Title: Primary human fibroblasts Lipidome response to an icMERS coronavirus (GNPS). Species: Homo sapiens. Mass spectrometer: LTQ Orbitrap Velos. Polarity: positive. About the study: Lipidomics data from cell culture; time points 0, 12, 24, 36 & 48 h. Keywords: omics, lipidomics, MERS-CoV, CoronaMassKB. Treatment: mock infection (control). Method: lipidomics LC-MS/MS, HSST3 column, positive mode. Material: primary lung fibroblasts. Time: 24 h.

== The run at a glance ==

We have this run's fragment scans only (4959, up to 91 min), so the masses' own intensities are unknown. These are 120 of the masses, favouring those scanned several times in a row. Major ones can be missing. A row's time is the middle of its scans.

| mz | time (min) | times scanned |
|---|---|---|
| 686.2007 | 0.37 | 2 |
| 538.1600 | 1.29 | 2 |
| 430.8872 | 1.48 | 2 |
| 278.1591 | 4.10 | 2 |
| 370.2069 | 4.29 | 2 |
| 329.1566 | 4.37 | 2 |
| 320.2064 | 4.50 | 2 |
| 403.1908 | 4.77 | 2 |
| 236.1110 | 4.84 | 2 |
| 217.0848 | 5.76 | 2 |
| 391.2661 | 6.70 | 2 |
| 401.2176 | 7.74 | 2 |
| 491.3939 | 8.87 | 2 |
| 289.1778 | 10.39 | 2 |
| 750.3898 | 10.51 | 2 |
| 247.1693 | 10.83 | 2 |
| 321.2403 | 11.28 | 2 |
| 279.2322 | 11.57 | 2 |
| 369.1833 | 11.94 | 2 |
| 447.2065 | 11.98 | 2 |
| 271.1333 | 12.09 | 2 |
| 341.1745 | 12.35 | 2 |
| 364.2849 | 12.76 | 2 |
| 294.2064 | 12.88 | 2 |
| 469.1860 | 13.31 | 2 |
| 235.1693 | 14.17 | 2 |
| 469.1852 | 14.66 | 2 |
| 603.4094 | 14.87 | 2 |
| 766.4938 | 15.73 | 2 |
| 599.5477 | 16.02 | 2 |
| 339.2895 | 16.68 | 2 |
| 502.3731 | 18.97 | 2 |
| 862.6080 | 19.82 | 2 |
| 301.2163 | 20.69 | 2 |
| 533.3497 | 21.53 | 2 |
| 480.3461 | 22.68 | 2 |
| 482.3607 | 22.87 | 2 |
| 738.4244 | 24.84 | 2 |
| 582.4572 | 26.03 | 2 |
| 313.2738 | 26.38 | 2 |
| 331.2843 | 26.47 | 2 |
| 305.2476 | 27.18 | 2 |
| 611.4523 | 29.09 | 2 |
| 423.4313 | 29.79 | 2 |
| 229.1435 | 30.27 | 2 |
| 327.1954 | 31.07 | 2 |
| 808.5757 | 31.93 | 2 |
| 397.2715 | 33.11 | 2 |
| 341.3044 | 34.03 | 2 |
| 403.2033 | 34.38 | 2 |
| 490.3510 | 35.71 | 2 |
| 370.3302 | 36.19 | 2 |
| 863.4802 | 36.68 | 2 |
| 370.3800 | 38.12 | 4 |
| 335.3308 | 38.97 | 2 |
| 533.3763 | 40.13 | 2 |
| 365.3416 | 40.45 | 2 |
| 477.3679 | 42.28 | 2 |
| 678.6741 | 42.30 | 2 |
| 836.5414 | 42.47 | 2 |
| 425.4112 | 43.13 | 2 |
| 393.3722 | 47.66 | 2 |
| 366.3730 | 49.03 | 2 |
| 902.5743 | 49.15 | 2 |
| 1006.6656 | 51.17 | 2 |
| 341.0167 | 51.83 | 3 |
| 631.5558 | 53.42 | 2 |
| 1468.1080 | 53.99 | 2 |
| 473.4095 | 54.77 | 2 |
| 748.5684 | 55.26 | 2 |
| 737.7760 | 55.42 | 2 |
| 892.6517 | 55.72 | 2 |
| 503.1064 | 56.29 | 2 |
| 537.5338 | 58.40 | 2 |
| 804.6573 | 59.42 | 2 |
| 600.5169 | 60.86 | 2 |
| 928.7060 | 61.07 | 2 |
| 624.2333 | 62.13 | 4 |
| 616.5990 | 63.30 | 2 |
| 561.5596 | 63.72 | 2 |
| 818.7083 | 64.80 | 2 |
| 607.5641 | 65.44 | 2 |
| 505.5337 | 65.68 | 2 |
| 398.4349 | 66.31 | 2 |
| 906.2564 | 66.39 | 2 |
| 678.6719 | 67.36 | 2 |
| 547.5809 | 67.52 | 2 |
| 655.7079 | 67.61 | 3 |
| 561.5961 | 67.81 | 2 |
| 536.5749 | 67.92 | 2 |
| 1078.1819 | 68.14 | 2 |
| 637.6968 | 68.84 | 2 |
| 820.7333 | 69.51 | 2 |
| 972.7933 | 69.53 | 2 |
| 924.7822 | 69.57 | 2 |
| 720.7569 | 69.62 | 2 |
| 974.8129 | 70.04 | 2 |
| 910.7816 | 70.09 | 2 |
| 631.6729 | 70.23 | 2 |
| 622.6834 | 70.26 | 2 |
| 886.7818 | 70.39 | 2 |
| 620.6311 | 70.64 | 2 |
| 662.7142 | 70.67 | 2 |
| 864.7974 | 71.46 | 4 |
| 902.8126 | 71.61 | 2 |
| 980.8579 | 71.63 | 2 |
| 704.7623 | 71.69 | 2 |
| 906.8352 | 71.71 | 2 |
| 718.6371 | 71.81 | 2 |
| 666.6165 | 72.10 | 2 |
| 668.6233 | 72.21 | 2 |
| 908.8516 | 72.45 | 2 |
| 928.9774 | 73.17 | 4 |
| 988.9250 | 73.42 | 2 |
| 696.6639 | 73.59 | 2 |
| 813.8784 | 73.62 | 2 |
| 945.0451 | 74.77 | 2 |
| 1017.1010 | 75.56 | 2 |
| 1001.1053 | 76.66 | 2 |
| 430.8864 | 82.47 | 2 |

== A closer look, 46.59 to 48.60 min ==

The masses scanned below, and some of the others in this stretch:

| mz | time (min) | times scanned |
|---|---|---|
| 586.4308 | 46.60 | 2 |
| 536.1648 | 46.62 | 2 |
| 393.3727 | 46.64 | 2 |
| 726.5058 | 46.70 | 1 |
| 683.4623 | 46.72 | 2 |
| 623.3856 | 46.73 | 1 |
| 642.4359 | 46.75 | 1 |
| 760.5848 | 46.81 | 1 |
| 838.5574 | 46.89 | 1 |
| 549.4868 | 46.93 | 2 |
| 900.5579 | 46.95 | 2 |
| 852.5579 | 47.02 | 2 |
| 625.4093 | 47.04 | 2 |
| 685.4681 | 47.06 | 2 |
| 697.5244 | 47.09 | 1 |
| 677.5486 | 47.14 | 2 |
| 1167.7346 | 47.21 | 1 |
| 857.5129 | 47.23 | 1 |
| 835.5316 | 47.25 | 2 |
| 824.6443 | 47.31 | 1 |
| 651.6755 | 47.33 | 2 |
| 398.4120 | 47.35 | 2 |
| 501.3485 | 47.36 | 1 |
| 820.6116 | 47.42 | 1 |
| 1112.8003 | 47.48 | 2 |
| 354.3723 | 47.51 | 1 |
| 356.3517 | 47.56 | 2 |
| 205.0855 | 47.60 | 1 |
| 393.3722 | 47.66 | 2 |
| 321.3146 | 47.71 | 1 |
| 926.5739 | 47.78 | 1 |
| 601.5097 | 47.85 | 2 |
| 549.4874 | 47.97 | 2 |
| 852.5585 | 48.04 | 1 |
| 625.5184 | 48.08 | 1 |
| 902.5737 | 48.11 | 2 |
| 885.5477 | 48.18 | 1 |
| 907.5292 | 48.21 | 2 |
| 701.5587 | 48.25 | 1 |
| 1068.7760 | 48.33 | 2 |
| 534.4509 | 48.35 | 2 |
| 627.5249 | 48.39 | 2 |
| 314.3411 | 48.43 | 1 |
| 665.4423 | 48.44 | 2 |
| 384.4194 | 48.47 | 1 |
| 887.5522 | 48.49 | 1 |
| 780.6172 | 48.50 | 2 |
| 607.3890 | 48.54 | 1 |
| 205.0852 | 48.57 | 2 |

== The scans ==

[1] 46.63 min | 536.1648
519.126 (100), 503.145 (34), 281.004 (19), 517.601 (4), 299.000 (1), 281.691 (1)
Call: Likely siloxane background ion. A better scan would help confirm this.

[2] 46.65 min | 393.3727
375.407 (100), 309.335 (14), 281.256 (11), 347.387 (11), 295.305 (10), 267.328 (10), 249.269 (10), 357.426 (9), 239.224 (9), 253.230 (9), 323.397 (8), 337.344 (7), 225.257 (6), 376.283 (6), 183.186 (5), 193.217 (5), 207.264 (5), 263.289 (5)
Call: Best ion formula, uncertain: C26H49O2+. A better scan would help confirm this. Some main peaks are unassigned, so the spectrum may be mixed.

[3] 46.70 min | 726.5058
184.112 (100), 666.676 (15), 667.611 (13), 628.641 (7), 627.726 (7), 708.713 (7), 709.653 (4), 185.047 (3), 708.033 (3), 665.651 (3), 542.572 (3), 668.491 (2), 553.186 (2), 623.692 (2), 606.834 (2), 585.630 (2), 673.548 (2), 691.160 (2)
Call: Likely formula C40H72NO8P ([M+H]+, ion C40H73NO8P+). A better scan would help confirm this.
Annotated peaks: 184.112 = C13H14N+

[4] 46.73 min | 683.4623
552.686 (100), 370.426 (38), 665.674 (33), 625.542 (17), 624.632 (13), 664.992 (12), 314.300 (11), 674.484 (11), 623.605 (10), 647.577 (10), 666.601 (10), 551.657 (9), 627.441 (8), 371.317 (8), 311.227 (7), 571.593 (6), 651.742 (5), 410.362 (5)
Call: Ion formula C40H63N2O7+; adduct and structure open. Another ion of the same compound would help confirm this. Some main peaks are unassigned, so the spectrum may be mixed.

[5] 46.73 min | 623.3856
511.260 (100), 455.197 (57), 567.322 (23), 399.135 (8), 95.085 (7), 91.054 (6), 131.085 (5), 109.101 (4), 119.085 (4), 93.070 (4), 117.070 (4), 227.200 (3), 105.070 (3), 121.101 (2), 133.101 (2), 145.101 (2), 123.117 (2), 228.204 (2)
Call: Mass differences fit C4H8 to 567.322. Formula candidates: C45H51O2+ 0.09.

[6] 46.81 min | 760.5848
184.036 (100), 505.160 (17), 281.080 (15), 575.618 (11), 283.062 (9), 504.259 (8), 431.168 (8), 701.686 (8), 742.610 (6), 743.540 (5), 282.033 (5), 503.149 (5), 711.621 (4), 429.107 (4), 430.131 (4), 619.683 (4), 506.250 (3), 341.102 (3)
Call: A weak lead: PC 34:1, C42H83NO8P, [M]+.
Annotated peaks: 184.036 = C4H11NO5P+

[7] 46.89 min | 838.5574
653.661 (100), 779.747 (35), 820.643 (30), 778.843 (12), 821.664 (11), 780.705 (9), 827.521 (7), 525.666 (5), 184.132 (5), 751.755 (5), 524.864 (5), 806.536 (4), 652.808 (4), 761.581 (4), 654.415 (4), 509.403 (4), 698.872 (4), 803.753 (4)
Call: Ion formula C46H81NO10P+; adduct and structure open. A better scan would help confirm this. Some main peaks are unassigned, so the spectrum may be mixed.

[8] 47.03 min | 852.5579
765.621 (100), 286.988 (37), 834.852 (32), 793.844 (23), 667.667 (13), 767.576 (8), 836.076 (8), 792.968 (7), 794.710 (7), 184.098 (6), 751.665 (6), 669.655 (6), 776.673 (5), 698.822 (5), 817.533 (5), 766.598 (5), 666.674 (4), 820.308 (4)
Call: Best ion formula, uncertain: C43H83NO13P+. Another ion of the same compound would help confirm this. Some main peaks are unassigned, so the spectrum may be mixed.

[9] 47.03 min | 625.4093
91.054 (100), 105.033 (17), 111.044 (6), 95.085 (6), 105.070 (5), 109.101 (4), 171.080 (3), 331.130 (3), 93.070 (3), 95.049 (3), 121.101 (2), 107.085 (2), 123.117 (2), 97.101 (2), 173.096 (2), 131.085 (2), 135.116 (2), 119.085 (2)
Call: Formula candidates: C38H57O7+ 0.11.

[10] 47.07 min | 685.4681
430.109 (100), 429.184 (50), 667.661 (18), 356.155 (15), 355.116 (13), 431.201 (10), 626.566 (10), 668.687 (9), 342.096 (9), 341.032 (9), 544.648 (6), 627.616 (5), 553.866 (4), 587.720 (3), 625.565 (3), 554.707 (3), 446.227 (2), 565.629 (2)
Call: Likely siloxane background ion. A better scan would help confirm this.

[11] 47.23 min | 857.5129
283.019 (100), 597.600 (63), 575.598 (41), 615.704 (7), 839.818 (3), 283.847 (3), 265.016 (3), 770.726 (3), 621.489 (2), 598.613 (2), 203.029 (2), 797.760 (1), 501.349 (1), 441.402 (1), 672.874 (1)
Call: Best ion formula, uncertain: C43H79NaO13P+.

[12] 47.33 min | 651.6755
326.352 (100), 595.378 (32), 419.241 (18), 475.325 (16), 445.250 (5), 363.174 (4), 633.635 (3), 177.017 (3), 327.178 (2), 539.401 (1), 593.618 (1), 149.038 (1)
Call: Best ion formula, uncertain: C42H87N2O2+. A better scan would help confirm this.

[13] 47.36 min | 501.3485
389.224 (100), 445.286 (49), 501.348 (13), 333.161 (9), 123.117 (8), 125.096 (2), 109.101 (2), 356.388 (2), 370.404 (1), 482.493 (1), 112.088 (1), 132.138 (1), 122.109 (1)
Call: Likely formula C31H49O3P ([M+H]+, ion C31H50O3P+). Class: Benzene and substituted derivatives.
Annotated peaks: 123.117 = C9H15+; 333.161 = C19H26O3P+ loss of C12H24; 389.224 = C23H34O3P+ loss of C8H16; 445.286 = C27H42O3P+ loss of C4H8; 501.348 = precursor

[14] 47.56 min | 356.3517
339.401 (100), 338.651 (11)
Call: Best ion formula, uncertain: C22H46NO2+. Some main peaks are unassigned, so the spectrum may be mixed.

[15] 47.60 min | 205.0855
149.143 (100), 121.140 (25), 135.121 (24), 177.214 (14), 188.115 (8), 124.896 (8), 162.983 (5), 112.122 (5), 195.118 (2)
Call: Ion formula C12H13O3+; adduct and structure open. A better scan would help confirm this. Some main peaks are unassigned, so the spectrum may be mixed.

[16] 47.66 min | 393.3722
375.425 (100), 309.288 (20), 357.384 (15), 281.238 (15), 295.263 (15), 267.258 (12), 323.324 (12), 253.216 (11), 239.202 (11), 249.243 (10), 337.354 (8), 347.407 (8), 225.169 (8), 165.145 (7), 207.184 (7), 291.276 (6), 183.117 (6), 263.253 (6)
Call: Best ion formula, uncertain: C26H49O2+. A better scan would help confirm this. Some main peaks are unassigned, so the spectrum may be mixed.

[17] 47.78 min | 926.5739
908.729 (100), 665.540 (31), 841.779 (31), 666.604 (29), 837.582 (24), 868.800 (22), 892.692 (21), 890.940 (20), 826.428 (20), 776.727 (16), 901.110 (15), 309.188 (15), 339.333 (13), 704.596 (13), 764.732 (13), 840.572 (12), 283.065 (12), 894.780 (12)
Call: Best ion formula, uncertain: C49H85NO13P+. Another ion of the same compound would help confirm this. Some main peaks are unassigned, so the spectrum may be mixed.

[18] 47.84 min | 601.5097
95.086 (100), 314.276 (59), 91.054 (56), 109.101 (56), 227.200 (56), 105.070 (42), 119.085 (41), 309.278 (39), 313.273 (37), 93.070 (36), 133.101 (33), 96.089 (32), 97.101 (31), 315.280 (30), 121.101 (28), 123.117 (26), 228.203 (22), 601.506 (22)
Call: Low-mass fragments fit 97.101 C7H13+.

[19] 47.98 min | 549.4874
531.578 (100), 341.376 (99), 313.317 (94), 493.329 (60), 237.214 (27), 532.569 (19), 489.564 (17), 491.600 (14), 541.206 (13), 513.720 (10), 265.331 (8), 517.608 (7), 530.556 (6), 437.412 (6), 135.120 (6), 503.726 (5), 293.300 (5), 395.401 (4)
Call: Ion formula C35H65O4+; adduct and structure open. A better scan would help confirm this.

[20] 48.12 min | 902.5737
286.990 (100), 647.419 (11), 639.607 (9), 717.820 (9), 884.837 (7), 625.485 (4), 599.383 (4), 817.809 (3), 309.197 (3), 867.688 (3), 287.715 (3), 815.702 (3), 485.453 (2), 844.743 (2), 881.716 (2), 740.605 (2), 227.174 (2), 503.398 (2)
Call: A weak lead: PI 38:5, C47H81O13P, [M+NH4]+. Another ion of the same compound would help confirm this.
Annotated peaks: 599.383 = C32H55O10+; 639.607 = C44H79O2+

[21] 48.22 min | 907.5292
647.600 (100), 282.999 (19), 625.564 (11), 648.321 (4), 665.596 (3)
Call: [M+Na]+ of PI 38:5, C47H81O13P. Another ion of the same compound would help confirm this.
Annotated peaks: 647.600 = C42H79O4+

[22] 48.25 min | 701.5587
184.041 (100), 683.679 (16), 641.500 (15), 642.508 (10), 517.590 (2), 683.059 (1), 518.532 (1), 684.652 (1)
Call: Best ion formula, uncertain: C39H78N2O6P+.
Annotated peaks: 184.041 = C11H6NO2+; 641.500 = C36H70N2O5P+ loss of C3H8O

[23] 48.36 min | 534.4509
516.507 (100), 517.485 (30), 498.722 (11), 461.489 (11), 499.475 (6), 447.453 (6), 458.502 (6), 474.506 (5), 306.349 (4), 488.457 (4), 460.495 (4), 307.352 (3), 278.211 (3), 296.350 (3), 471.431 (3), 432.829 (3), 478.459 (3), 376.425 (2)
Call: Best ion formula, uncertain: C33H60NO4+. A better scan would help confirm this.

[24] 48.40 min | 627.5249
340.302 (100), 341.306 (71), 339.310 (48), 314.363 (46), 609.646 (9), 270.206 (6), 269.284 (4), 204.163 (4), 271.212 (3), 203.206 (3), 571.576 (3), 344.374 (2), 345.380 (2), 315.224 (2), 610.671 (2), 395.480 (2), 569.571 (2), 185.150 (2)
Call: Best ion formula, uncertain: C41H69O4+. The selected precursor is its M+2 isotope peak.

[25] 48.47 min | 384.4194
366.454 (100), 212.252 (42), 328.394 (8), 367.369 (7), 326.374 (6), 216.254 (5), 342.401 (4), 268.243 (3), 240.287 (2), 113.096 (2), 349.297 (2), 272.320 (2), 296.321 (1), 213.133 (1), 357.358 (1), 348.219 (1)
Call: Best ion formula, uncertain: C25H54NO+. A better scan would help confirm this. Some main peaks are unassigned, so the spectrum may be mixed.

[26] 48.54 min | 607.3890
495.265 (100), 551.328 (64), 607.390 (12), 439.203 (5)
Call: Best ion formula, uncertain: C38H56O4P+.
Structure candidates for C38H55O4P [M+H]+, most likely first: CC(C)(C)c1ccc(OP(=O)(Oc2ccc(C(C)(C)C)cc2C(C)(C)C)Oc2ccc(C(C)(C)C)cc2C(C)(C)C)cc1 (in silico) (14%); none of these (86%)
Annotated peaks: 439.203 = C26H32O4P+ loss of C12H24; 495.265 = C30H40O4P+ loss of C8H16; 551.328 = C34H48O4P+ loss of C4H8; 607.390 = precursor

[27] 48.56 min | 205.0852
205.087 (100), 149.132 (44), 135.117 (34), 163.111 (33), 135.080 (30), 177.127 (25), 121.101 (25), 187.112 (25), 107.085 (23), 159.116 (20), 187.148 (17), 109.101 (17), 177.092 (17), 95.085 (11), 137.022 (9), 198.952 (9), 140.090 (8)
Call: Ion formula C12H13O3+; adduct and structure open.

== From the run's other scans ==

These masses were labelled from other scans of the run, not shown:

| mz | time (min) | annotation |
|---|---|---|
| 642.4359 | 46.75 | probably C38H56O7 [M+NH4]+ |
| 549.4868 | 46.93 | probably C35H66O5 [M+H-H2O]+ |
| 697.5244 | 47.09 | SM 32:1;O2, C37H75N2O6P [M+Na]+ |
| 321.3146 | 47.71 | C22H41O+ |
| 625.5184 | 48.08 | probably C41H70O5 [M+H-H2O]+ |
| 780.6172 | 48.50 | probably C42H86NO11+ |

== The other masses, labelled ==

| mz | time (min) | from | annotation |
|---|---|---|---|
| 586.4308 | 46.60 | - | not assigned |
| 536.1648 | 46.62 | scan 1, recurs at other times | probably a siloxane background ion (perhaps background, or a peak's tail) |
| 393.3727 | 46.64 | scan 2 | tentatively C26H49O2+ (the spectrum may be mixed) |
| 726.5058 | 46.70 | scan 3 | probably C40H72NO8P [M+H]+ |
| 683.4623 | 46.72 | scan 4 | probably C40H63N2O7+ (the spectrum may be mixed) |
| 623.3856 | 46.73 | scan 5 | not assigned |
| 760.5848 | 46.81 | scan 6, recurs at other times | tentatively PC 34:1, C42H83NO8P [M]+ (perhaps background, or a peak's tail) |
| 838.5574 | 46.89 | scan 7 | probably C46H81NO10P+ (the spectrum may be mixed) |
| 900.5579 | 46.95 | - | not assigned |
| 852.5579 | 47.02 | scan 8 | tentatively C43H83NO13P+ (the spectrum may be mixed) |
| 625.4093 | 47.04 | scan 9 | not assigned |
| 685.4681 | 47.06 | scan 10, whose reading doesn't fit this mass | not assigned |
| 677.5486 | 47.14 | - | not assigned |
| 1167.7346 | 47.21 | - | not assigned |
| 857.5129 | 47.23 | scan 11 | tentatively C43H79NaO13P+ |
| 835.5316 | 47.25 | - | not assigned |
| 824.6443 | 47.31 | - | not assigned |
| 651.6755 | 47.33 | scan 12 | tentatively C42H87N2O2+ |
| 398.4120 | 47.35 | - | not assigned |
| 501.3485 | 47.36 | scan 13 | probably C31H49O3P [M+H]+ |
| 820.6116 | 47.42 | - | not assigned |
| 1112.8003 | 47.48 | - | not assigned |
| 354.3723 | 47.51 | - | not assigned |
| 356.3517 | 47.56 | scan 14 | tentatively C22H46NO2+ (the spectrum may be mixed) |
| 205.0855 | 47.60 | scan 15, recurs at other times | probably C12H13O3+ (the spectrum may be mixed) (perhaps background, or a peak's tail) |
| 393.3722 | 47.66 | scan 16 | tentatively C26H49O2+ (the spectrum may be mixed) |
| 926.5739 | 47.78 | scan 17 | tentatively C49H85NO13P+ (the spectrum may be mixed) |
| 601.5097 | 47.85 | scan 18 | not assigned |
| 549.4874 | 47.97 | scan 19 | probably C35H65O4+ |
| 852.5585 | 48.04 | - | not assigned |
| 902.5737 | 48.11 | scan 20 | tentatively PI 38:5, C47H81O13P [M+NH4]+ |
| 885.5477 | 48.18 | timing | probably [M+H]+ of the molecule that gives 907.5292 (likely PI 38:5) |
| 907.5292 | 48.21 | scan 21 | likely PI 38:5, C47H81O13P [M+Na]+ |
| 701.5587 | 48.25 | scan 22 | tentatively C39H78N2O6P+ |
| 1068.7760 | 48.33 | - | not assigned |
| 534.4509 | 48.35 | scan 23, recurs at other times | tentatively C33H60NO4+ (perhaps background, or a peak's tail) |
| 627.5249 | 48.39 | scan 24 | perhaps an isotope peak of C41H69O4+ |
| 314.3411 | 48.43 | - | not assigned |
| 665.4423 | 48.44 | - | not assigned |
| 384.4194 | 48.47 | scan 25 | tentatively C25H54NO+ (the spectrum may be mixed) |
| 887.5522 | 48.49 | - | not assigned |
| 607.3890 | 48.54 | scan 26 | tentatively C38H56O4P+ |
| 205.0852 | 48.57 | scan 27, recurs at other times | probably C12H13O3+ (perhaps background, or a peak's tail) |

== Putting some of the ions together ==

- At 48.21 min, 2 masses probably come from one molecule, likely PI 38:5 (C47H81O13P): 907.5292 [M+Na]+ and 885.5477 [M+H]+.